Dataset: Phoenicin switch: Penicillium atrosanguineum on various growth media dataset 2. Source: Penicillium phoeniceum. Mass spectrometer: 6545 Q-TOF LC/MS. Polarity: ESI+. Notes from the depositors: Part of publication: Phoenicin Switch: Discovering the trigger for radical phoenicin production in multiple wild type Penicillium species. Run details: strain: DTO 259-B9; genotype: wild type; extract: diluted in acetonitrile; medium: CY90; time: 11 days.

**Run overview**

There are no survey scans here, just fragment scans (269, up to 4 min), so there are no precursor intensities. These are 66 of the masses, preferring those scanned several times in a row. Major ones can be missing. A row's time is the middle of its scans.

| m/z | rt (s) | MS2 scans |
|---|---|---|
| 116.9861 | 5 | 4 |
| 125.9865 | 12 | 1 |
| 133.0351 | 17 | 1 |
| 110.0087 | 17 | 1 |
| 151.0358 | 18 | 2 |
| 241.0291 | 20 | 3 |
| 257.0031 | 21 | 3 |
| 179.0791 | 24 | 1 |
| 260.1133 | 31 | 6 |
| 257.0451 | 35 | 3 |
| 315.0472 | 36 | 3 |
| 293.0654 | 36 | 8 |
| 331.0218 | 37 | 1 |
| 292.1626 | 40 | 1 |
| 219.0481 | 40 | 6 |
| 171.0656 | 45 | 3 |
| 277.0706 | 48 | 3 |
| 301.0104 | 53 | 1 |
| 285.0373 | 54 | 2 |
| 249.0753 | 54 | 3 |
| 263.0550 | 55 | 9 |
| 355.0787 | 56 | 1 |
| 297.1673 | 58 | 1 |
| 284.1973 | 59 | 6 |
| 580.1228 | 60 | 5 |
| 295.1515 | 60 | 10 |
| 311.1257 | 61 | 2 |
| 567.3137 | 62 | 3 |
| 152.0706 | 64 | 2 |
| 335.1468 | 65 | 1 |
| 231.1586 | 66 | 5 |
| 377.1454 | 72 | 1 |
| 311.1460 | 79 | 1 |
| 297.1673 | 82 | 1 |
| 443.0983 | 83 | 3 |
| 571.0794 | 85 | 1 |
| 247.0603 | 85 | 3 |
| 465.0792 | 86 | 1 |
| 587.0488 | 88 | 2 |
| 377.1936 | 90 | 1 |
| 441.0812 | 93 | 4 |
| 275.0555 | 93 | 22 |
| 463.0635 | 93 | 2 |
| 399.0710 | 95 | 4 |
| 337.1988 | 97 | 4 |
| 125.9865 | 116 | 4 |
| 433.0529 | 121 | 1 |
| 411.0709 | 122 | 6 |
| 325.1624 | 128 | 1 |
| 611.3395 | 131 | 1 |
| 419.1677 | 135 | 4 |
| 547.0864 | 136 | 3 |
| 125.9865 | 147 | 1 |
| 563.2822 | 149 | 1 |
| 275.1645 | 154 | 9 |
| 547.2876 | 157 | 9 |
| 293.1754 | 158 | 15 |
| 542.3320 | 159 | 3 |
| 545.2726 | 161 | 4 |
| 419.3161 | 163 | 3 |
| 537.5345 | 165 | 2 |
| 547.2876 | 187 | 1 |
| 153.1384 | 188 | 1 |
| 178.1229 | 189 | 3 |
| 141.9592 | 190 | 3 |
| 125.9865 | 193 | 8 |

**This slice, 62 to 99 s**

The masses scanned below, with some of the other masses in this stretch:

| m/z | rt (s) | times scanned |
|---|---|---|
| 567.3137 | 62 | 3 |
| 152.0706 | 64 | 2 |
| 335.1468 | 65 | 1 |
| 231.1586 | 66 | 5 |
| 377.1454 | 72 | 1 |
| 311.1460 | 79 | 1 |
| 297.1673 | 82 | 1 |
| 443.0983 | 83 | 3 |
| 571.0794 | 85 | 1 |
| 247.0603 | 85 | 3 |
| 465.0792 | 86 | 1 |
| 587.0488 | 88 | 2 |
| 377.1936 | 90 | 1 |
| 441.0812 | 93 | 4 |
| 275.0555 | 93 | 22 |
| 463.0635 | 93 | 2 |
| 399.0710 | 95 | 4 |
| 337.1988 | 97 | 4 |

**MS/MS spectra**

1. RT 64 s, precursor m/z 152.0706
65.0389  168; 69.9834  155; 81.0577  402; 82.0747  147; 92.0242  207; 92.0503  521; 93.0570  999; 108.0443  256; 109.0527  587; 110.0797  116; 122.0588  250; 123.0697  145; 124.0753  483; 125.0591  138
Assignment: Tentatively N-(4-methoxyphenyl)formamide, COc1ccc(NC=O)cc1 (C8H9NO2, [M+H]+). Likely class: Benzene and substituted derivatives.
Peaks:
  125.0591 C7H9O2+ (loss of HCN)
  124.0753 C7H10NO+ (loss of CO)
  122.0588 C7H8NO+ (loss of CH2O)
  108.0443 C6H6NO+ (loss of C2H4O)
  92.0503 C6H6N+ (loss of C2H4O2)
  65.0389 C5H5+ (loss of C3H5NO2)
Structure candidates for C8H9NO2 [M+H]+, most likely first:
  N-(4-methoxyphenyl)formamide, COc1ccc(NC=O)cc1 0.64
  4-(methoxyamino)benzaldehyde, CONc1ccc(C=O)cc1 0.04
  something else 0.32

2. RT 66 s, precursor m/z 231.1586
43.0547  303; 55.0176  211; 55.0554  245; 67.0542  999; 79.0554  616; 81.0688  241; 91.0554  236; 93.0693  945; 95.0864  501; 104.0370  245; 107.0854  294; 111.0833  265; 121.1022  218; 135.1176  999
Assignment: C12H23O4+; most likely C12H22O4 as [M+H]+. No structure assigned.
Peaks:
  135.1176 C10H15+
  121.1022 C9H13+
  107.0854 C8H11+
  95.0864 C7H11+
  93.0693 C7H9+
  91.0554 C7H7+
  81.0688 C6H9+
  79.0554 C6H7+
  67.0542 C5H7+
  55.0554 C4H7+
  55.0176 C3H3O+
  43.0547 C3H7+

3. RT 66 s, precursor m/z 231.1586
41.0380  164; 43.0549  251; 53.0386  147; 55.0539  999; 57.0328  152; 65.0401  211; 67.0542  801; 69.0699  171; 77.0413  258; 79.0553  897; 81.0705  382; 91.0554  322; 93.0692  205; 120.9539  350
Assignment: C12H23O4+; most likely C12H22O4 as [M+H]+. No structure assigned.
Peaks:
  93.0692 C7H9+
  91.0554 C7H7+
  81.0705 C6H9+
  79.0553 C6H7+
  69.0699 C5H9+
  67.0542 C5H7+
  65.0401 C5H5+
  57.0328 C3H5O+
  55.0539 C4H7+
  53.0386 C4H5+
  43.0549 C3H7+
  41.0380 C3H5+

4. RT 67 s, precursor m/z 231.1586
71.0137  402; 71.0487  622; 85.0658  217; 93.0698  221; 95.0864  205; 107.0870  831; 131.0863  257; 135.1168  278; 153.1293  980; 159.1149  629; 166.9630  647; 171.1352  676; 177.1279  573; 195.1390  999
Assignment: Best ion formula, uncertain: C12H23O4+.
Peaks:
  195.1390 C12H19O2+ (loss of 2 H2O)
  177.1279 C12H17O+ (loss of 3 H2O)
  159.1149 C12H15+
  135.1168 C10H15+
  131.0863 C10H11+
  107.0870 C8H11+
  95.0864 C7H11+
  93.0698 C7H9+
  85.0658 C5H9O+
  71.0487 C4H7O+
  71.0137 C3H3O2+

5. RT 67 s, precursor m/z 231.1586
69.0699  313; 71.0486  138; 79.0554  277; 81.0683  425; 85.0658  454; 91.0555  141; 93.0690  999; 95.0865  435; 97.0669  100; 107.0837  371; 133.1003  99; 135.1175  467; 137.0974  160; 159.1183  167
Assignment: C12H23O4+; most likely C12H22O4 as [M+H]+. No structure assigned.
Peaks:
  137.0974 C9H13O+
  135.1175 C10H15+
  133.1003 C10H13+
  107.0837 C8H11+
  95.0865 C7H11+
  93.0690 C7H9+
  91.0555 C7H7+
  85.0658 C5H9O+
  81.0683 C6H9+
  79.0554 C6H7+
  71.0486 C4H7O+
  69.0699 C5H9+

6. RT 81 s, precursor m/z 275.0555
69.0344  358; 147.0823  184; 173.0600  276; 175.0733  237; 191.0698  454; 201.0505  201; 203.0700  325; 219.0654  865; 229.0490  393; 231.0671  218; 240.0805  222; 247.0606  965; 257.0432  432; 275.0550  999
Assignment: Best ion formula, uncertain: C14H11O6+.
Peaks:
  275.0550 precursor
  257.0432 C14H9O5+ (loss of H2O)
  247.0606 C13H11O5+ (loss of CO)
  231.0671 C13H11O4+ (loss of CO2)
  229.0490 C13H9O4+ (loss of CH2O2)
  219.0654 C12H11O4+ (loss of C2O2)
  203.0700 C12H11O3+ (loss of C2O3)
  191.0698 C11H11O3+ (loss of C3O3)
  175.0733 C11H11O2+ (loss of C3O4)
  173.0600 C11H9O2+
  69.0344 C4H5O+
Structure candidates for C14H10O6 [M+H]+, most likely first:
  3,4,8,9-tetrahydroxy-1-methylbenzo[c]chromen-6-one, Cc1cc(O)c(O)c2oc(=O)c3cc(O)c(O)cc3c12 0.06
  3,4,9,10-tetrahydroxy-8-methylbenzo[c]chromen-6-one, Cc1cc2c(=O)oc3c(O)c(O)ccc3c2c(O)c1O 0.04
  1,2,3-trihydroxy-6-methoxyxanthen-9-one, COc1ccc2c(=O)c3c(O)c(O)c(O)cc3oc2c1 0.04
  something else 0.86

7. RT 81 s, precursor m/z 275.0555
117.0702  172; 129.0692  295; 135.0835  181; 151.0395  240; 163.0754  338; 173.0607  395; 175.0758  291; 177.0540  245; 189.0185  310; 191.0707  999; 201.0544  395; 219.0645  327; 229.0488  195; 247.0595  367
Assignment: Reads as metal adduct ion.

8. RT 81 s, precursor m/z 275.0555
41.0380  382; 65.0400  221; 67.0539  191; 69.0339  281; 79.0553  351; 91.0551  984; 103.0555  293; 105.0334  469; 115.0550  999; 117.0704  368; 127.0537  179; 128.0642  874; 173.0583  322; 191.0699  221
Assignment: Best ion formula, uncertain: C14H11O6+.
Peaks:
  191.0699 C11H11O3+ (loss of C3O3)
  173.0583 C11H9O2+
  127.0537 C10H7+
  115.0550 C9H7+
  105.0334 C7H5O+
  103.0555 C8H7+
  91.0551 C7H7+
  79.0553 C6H7+
  69.0339 C4H5O+
  65.0400 C5H5+
  41.0380 C3H5+

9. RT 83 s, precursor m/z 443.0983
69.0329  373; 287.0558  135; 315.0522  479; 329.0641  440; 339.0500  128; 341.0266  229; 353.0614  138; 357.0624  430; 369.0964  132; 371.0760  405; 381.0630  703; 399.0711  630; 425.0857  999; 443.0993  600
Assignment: C22H19O10+; most likely C22H18O10 as [M+H]+. No structure assigned.
Peaks:
  443.0993 precursor
  425.0857 C22H17O9+ (loss of H2O)
  399.0711 C20H15O9+ (loss of C2H4O)
  381.0630 C20H13O8+ (loss of C2H6O2)
  371.0760 C19H15O8+ (loss of C3H4O2)
  369.0964 C20H17O7+ (loss of C2H2O3)
  357.0624 C18H13O8+ (loss of C4H6O2)
  353.0614 C19H13O7+ (loss of C3H6O3)
  341.0266 C17H9O8+
  339.0500 C18H11O7+
  329.0641 C17H13O7+
  315.0522 C16H11O7+
  287.0558 C15H11O6+
  69.0329 C4H5O+

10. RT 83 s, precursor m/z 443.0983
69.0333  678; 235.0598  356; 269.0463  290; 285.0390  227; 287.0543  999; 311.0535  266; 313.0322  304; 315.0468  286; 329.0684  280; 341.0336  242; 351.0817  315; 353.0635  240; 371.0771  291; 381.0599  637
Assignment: C22H19O10+; most likely C22H18O10 as [M+H]+. No structure assigned.
Peaks:
  381.0599 C20H13O8+ (loss of C2H6O2)
  371.0771 C19H15O8+ (loss of C3H4O2)
  353.0635 C19H13O7+ (loss of C3H6O3)
  351.0817 C20H15O6+ (loss of C2H4O4)
  329.0684 C17H13O7+
  315.0468 C16H11O7+
  313.0322 C16H9O7+
  311.0535 C17H11O6+
  287.0543 C15H11O6+
  285.0390 C15H9O6+
  269.0463 C15H9O5+
  235.0598 C12H11O5+
  69.0333 C4H5O+

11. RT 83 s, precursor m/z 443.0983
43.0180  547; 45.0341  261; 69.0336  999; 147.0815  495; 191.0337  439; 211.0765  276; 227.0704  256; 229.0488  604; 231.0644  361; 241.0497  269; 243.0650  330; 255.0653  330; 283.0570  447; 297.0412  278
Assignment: C22H19O10+; most likely C22H18O10 as [M+H]+. No structure assigned. A better scan would help confirm this.
Peaks:
  297.0412 C16H9O6+
  283.0570 C16H11O5+
  255.0653 C15H11O4+
  243.0650 C14H11O4+
  241.0497 C14H9O4+
  231.0644 C13H11O4+
  229.0488 C13H9O4+
  227.0704 C14H11O3+
  211.0765 C14H11O2+
  191.0337 C10H7O4+
  147.0815 C10H11O+
  69.0336 C4H5O+
  45.0341 C2H5O+
  43.0180 C2H3O+

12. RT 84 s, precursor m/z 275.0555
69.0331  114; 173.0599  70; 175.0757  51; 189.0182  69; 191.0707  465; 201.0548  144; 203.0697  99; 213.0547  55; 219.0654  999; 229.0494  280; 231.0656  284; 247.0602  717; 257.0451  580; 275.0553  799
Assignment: C14H11O6+; most likely C14H10O6 as [M+H]+. No structure assigned.
Peaks:
  275.0553 precursor
  257.0451 C14H9O5+ (loss of H2O)
  247.0602 C13H11O5+ (loss of CO)
  231.0656 C13H11O4+ (loss of CO2)
  229.0494 C13H9O4+ (loss of CH2O2)
  219.0654 C12H11O4+ (loss of C2O2)
  213.0547 C13H9O3+ (loss of CH2O3)
  203.0697 C12H11O3+ (loss of C2O3)
  201.0548 C12H9O3+ (loss of C2H2O3)
  191.0707 C11H11O3+ (loss of C3O3)
  175.0757 C11H11O2+ (loss of C3O4)
  173.0599 C11H9O2+
  69.0331 C4H5O+
Structure candidates for C14H10O6 [M+H]+, most likely first:
  3,4,8,9-tetrahydroxy-1-methylbenzo[c]chromen-6-one, Cc1cc(O)c(O)c2oc(=O)c3cc(O)c(O)cc3c12 0.06
  3,4,9,10-tetrahydroxy-8-methylbenzo[c]chromen-6-one, Cc1cc2c(=O)oc3c(O)c(O)ccc3c2c(O)c1O 0.04
  1,2,3-trihydroxy-6-methoxyxanthen-9-one, COc1ccc2c(=O)c3c(O)c(O)c(O)cc3oc2c1 0.04
  something else 0.86

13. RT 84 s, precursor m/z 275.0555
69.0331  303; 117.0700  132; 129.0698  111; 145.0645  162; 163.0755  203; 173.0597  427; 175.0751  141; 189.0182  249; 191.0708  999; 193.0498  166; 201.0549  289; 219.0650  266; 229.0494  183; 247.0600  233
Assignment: Reads as metal adduct ion.

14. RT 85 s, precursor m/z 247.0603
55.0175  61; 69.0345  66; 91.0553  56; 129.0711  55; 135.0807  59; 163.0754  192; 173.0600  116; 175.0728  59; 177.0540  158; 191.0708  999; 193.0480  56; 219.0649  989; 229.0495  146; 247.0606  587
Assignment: The ion is C13H11O5+.
Peaks:
  247.0606 precursor
  229.0495 C13H9O4+ (loss of H2O)
  219.0649 C12H11O4+ (loss of CO)
  193.0480 C10H9O4+ (loss of C3H2O)
  191.0708 C11H11O3+ (loss of C2O2)
  177.0540 C10H9O3+ (loss of C3H2O2)
  175.0728 C11H11O2+ (loss of C2O3)
  173.0600 C11H9O2+ (loss of C2H2O3)
  163.0754 C10H11O2+ (loss of C3O3)
  129.0711 C10H9+
  91.0553 C7H7+
  69.0345 C4H5O+
  55.0175 C3H3O+

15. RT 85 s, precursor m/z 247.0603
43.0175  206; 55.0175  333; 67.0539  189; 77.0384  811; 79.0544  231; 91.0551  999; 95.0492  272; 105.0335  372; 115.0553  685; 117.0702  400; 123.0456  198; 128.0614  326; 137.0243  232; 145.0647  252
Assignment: C13H11O5+; most likely C13H10O5 as [M+H]+. No structure assigned.
Peaks:
  145.0647 C10H9O+
  137.0243 C7H5O3+
  117.0702 C9H9+
  115.0553 C9H7+
  105.0335 C7H5O+
  95.0492 C6H7O+
  91.0551 C7H7+
  79.0544 C6H7+
  77.0384 C6H5+
  67.0539 C5H7+
  55.0175 C3H3O+
  43.0175 C2H3O+
Structure candidates for C13H10O5 [M+H]+, most likely first:
  7,8-dihydroxy-3,9-dimethylpyrano[4,3-b][1]benzofuran-1-one, Cc1cc2oc3cc(O)c(O)c(C)c3c2c(=O)o1 0.09
  6,7-dihydroxy-3,8-dimethylpyrano[4,3-b][1]benzofuran-1-one, Cc1cc2oc3c(O)c(O)c(C)cc3c2c(=O)o1 0.05
  Citromycin, Cc1cc(=O)c2c(o1)-c1cc(O)c(O)cc1OC2 0.03
  something else 0.83

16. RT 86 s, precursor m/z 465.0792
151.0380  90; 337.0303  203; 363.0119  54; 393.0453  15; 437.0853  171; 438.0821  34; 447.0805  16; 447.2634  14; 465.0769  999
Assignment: Elutes with scan 9, and together they fit one molecule, C22H18O10, as [M+H]+ there and [M+Na]+ here. So this ion is probably C22H18NaO10+.
Peaks:
  465.0769 precursor
  437.0853 C21H18NaO9+ (loss of CO)

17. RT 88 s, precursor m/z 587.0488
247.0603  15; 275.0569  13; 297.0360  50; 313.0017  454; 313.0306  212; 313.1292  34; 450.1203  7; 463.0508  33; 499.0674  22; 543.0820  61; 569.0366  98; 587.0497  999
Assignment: Neutral losses: H2O to 569.0366. Candidate ion formulas, none certain: C27H20KN2O9S+, score 0.15. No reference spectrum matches.

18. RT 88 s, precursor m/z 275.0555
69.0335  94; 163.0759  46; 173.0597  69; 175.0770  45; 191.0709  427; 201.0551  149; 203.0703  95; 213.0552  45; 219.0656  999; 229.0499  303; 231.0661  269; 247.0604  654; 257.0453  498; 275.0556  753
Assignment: C14H11O6+; most likely C14H10O6 as [M+H]+. No structure assigned.
Peaks:
  275.0556 precursor
  257.0453 C14H9O5+ (loss of H2O)
  247.0604 C13H11O5+ (loss of CO)
  231.0661 C13H11O4+ (loss of CO2)
  229.0499 C13H9O4+ (loss of CH2O2)
  219.0656 C12H11O4+ (loss of C2O2)
  213.0552 C13H9O3+ (loss of CH2O3)
  203.0703 C12H11O3+ (loss of C2O3)
  201.0551 C12H9O3+ (loss of C2H2O3)
  191.0709 C11H11O3+ (loss of C3O3)
  175.0770 C11H11O2+ (loss of C3O4)
  173.0597 C11H9O2+
  69.0335 C4H5O+
Structure candidates for C14H10O6 [M+H]+, most likely first:
  3,4,8,9-tetrahydroxy-1-methylbenzo[c]chromen-6-one, Cc1cc(O)c(O)c2oc(=O)c3cc(O)c(O)cc3c12 0.06
  3,4,9,10-tetrahydroxy-8-methylbenzo[c]chromen-6-one, Cc1cc2c(=O)oc3c(O)c(O)ccc3c2c(O)c1O 0.04
  1,2,3-trihydroxy-6-methoxyxanthen-9-one, COc1ccc2c(=O)c3c(O)c(O)c(O)cc3oc2c1 0.04
  something else 0.86

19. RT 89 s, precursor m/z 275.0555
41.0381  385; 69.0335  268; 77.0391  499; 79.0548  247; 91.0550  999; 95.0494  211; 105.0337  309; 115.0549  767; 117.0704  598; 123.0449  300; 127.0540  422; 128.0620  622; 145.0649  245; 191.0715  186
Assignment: Best ion formula, uncertain: C14H11O6+.
Peaks:
  191.0715 C11H11O3+ (loss of C3O3)
  145.0649 C10H9O+
  127.0540 C10H7+
  123.0449 C7H7O2+
  115.0549 C9H7+
  105.0337 C7H5O+
  95.0494 C6H7O+
  91.0550 C7H7+
  79.0548 C6H7+
  77.0391 C6H5+
  69.0335 C4H5O+
  41.0381 C3H5+

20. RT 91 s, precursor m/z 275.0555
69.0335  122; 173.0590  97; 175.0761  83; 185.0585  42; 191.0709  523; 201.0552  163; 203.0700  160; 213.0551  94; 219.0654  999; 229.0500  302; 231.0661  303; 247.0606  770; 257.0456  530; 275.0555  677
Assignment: C14H11O6+; most likely C14H10O6 as [M+H]+. No structure assigned.
Peaks:
  275.0555 precursor
  257.0456 C14H9O5+ (loss of H2O)
  247.0606 C13H11O5+ (loss of CO)
  231.0661 C13H11O4+ (loss of CO2)
  229.0500 C13H9O4+ (loss of CH2O2)
  219.0654 C12H11O4+ (loss of C2O2)
  213.0551 C13H9O3+ (loss of CH2O3)
  203.0700 C12H11O3+ (loss of C2O3)
  201.0552 C12H9O3+ (loss of C2H2O3)
  191.0709 C11H11O3+ (loss of C3O3)
  185.0585 C12H9O2+ (loss of C2H2O4)
  175.0761 C11H11O2+ (loss of C3O4)
  173.0590 C11H9O2+
  69.0335 C4H5O+
Structure candidates for C14H10O6 [M+H]+, most likely first:
  3,4,8,9-tetrahydroxy-1-methylbenzo[c]chromen-6-one, Cc1cc(O)c(O)c2oc(=O)c3cc(O)c(O)cc3c12 0.06
  3,4,9,10-tetrahydroxy-8-methylbenzo[c]chromen-6-one, Cc1cc2c(=O)oc3c(O)c(O)ccc3c2c(O)c1O 0.04
  1,2,3-trihydroxy-6-methoxyxanthen-9-one, COc1ccc2c(=O)c3c(O)c(O)c(O)cc3oc2c1 0.04
  something else 0.86

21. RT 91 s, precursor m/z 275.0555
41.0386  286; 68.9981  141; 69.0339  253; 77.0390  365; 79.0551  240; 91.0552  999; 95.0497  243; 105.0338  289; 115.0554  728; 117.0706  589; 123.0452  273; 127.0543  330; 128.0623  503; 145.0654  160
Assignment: Best ion formula, uncertain: C14H11O6+.
Peaks:
  145.0654 C10H9O+
  127.0543 C10H7+
  123.0452 C7H7O2+
  115.0554 C9H7+
  105.0338 C7H5O+
  95.0497 C6H7O+
  91.0552 C7H7+
  79.0551 C6H7+
  77.0390 C6H5+
  69.0339 C4H5O+
  68.9981 C3HO2+
  41.0386 C3H5+

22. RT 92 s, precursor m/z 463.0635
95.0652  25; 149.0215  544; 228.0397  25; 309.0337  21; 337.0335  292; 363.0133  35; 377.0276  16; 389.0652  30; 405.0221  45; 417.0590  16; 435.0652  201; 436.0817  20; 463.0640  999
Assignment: C22H16NaO10+; most likely C22H16O10 as [M+Na]+. No structure assigned. This ion alone may not settle the call.
Peaks:
  463.0640 precursor
  435.0652 C21H16NaO9+ (loss of CO)

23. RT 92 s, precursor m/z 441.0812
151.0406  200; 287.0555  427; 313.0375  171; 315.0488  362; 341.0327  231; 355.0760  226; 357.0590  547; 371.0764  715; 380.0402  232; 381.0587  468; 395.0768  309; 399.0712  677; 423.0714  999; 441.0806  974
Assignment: Comes out with scan 22, and the two masses fit one molecule, C22H16O10, as [M+Na]+ there and [M+H]+ here. The ion is then C22H17O10+.
Peaks:
  441.0806 precursor
  423.0714 C22H15O9+ (loss of H2O)
  399.0712 C20H15O9+ (loss of C2H2O)
  395.0768 C21H15O8+ (loss of CH2O2)
  381.0587 C20H13O8+ (loss of C2H4O2)
  371.0764 C19H15O8+ (loss of C3H2O2)
  357.0590 C18H13O8+ (loss of C4H4O2)
  315.0488 C16H11O7+
  287.0555 C15H11O6+

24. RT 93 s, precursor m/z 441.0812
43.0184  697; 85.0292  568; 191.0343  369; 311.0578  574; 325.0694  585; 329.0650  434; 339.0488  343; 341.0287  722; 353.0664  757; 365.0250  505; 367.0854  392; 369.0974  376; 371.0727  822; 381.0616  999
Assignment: Elutes with scan 22, and together they fit one molecule, C22H16O10, as [M+Na]+ there and [M+H]+ here. So this ion is probably C22H17O10+.
Peaks:
  381.0616 C20H13O8+ (loss of C2H4O2)
  371.0727 C19H15O8+ (loss of C3H2O2)
  369.0974 C20H17O7+ (loss of C2O3)
  353.0664 C19H13O7+ (loss of C3H4O3)
  341.0287 C17H9O8+
  339.0488 C18H11O7+
  329.0650 C17H13O7+
  325.0694 C18H13O6+
  311.0578 C17H11O6+
  191.0343 C10H7O4+
  85.0292 C4H5O2+
  43.0184 C2H3O+

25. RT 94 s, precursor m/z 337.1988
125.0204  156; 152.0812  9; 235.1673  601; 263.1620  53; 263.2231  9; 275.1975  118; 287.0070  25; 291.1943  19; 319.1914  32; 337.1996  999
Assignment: Candidate ion formulas, none certain: C17H30NaO5+, score 0.10. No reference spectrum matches.

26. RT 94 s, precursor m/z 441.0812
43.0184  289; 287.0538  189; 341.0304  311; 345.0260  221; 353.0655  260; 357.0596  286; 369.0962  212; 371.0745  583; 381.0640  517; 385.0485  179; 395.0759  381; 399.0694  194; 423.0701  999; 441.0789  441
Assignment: Elutes with scan 22, and together they fit one molecule, C22H16O10, as [M+Na]+ there and [M+H]+ here. So this ion is probably C22H17O10+.
Peaks:
  441.0789 precursor
  423.0701 C22H15O9+ (loss of H2O)
  399.0694 C20H15O9+ (loss of C2H2O)
  395.0759 C21H15O8+ (loss of CH2O2)
  371.0745 C19H15O8+ (loss of C3H2O2)
  369.0962 C20H17O7+ (loss of C2O3)
  357.0596 C18H13O8+ (loss of C4H4O2)
  353.0655 C19H13O7+ (loss of C3H4O3)
  345.0260 C16H9O9+ (loss of C6H8O)
  341.0304 C17H9O8+
  287.0538 C15H11O6+
  43.0184 C2H3O+

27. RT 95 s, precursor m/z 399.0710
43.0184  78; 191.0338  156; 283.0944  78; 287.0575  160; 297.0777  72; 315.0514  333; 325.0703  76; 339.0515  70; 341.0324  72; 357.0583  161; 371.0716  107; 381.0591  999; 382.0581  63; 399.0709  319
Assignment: C20H15O9+; most likely C20H14O9 as [M+H]+. No structure assigned.
Peaks:
  399.0709 precursor
  381.0591 C20H13O8+ (loss of H2O)
  371.0716 C19H15O8+ (loss of CO)
  357.0583 C18H13O8+ (loss of C2H2O)
  339.0515 C18H11O7+ (loss of C2H4O2)
  325.0703 C18H13O6+ (loss of C2H2O3)
  315.0514 C16H11O7+ (loss of C4H4O2)
  297.0777 C17H13O5+
  287.0575 C15H11O6+
  283.0944 C17H15O4+
  191.0338 C10H7O4+
  43.0184 C2H3O+

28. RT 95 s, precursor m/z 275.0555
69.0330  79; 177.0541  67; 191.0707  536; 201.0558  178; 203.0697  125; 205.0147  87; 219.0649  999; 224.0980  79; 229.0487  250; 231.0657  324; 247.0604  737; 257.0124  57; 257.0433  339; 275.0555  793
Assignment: C14H11O6+; most likely C14H10O6 as [M+H]+. No structure assigned.
Peaks:
  275.0555 precursor
  257.0433 C14H9O5+ (loss of H2O)
  247.0604 C13H11O5+ (loss of CO)
  231.0657 C13H11O4+ (loss of CO2)
  229.0487 C13H9O4+ (loss of CH2O2)
  219.0649 C12H11O4+ (loss of C2O2)
  203.0697 C12H11O3+ (loss of C2O3)
  201.0558 C12H9O3+ (loss of C2H2O3)
  191.0707 C11H11O3+ (loss of C3O3)
  177.0541 C10H9O3+ (loss of C4H2O3)
  69.0330 C4H5O+
Structure candidates for C14H10O6 [M+H]+, most likely first:
  3,4,8,9-tetrahydroxy-1-methylbenzo[c]chromen-6-one, Cc1cc(O)c(O)c2oc(=O)c3cc(O)c(O)cc3c12 0.06
  3,4,9,10-tetrahydroxy-8-methylbenzo[c]chromen-6-one, Cc1cc2c(=O)oc3c(O)c(O)ccc3c2c(O)c1O 0.04
  1,2,3-trihydroxy-6-methoxyxanthen-9-one, COc1ccc2c(=O)c3c(O)c(O)c(O)cc3oc2c1 0.04
  something else 0.86

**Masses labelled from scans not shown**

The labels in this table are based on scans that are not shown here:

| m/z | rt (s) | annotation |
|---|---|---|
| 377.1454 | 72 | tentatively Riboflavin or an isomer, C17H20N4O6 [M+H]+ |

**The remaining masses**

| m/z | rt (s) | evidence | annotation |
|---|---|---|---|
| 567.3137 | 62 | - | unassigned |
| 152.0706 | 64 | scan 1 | tentatively N-(4-methoxyphenyl)formamide, C8H9NO2 [M+H]+ |
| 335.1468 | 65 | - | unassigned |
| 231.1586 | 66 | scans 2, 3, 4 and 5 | probably C12H22O4 [M+H]+ |
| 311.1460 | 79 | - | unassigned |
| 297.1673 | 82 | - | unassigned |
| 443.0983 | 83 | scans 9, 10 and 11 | probably C22H18O10 [M+H]+ |
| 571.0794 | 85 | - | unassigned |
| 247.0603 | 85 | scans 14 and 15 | probably C13H10O5 [M+H]+ |
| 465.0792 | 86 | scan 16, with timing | probably [M+Na]+ of the molecule that gives 443.0983 (C22H18O10) |
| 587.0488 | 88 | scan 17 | unassigned |
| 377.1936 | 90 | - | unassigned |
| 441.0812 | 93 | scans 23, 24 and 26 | probably C22H16O10 [M+H]+ |
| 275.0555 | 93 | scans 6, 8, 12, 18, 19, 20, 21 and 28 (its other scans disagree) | probably C14H10O6 [M+H]+ |
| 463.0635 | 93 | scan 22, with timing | probably [M+Na]+ of the molecule that gives 441.0812 (C22H16O10) |
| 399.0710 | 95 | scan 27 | probably C20H14O9 [M+H]+ |
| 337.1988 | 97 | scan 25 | unassigned |

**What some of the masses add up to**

- At 83 s, 2 masses probably come from one molecule, C22H18O10: 443.0983 [M+H]+ and 465.0792 [M+Na]+.
- At 93 s, 2 masses probably come from one molecule, C22H16O10: 441.0812 [M+H]+ and 463.0635 [M+Na]+.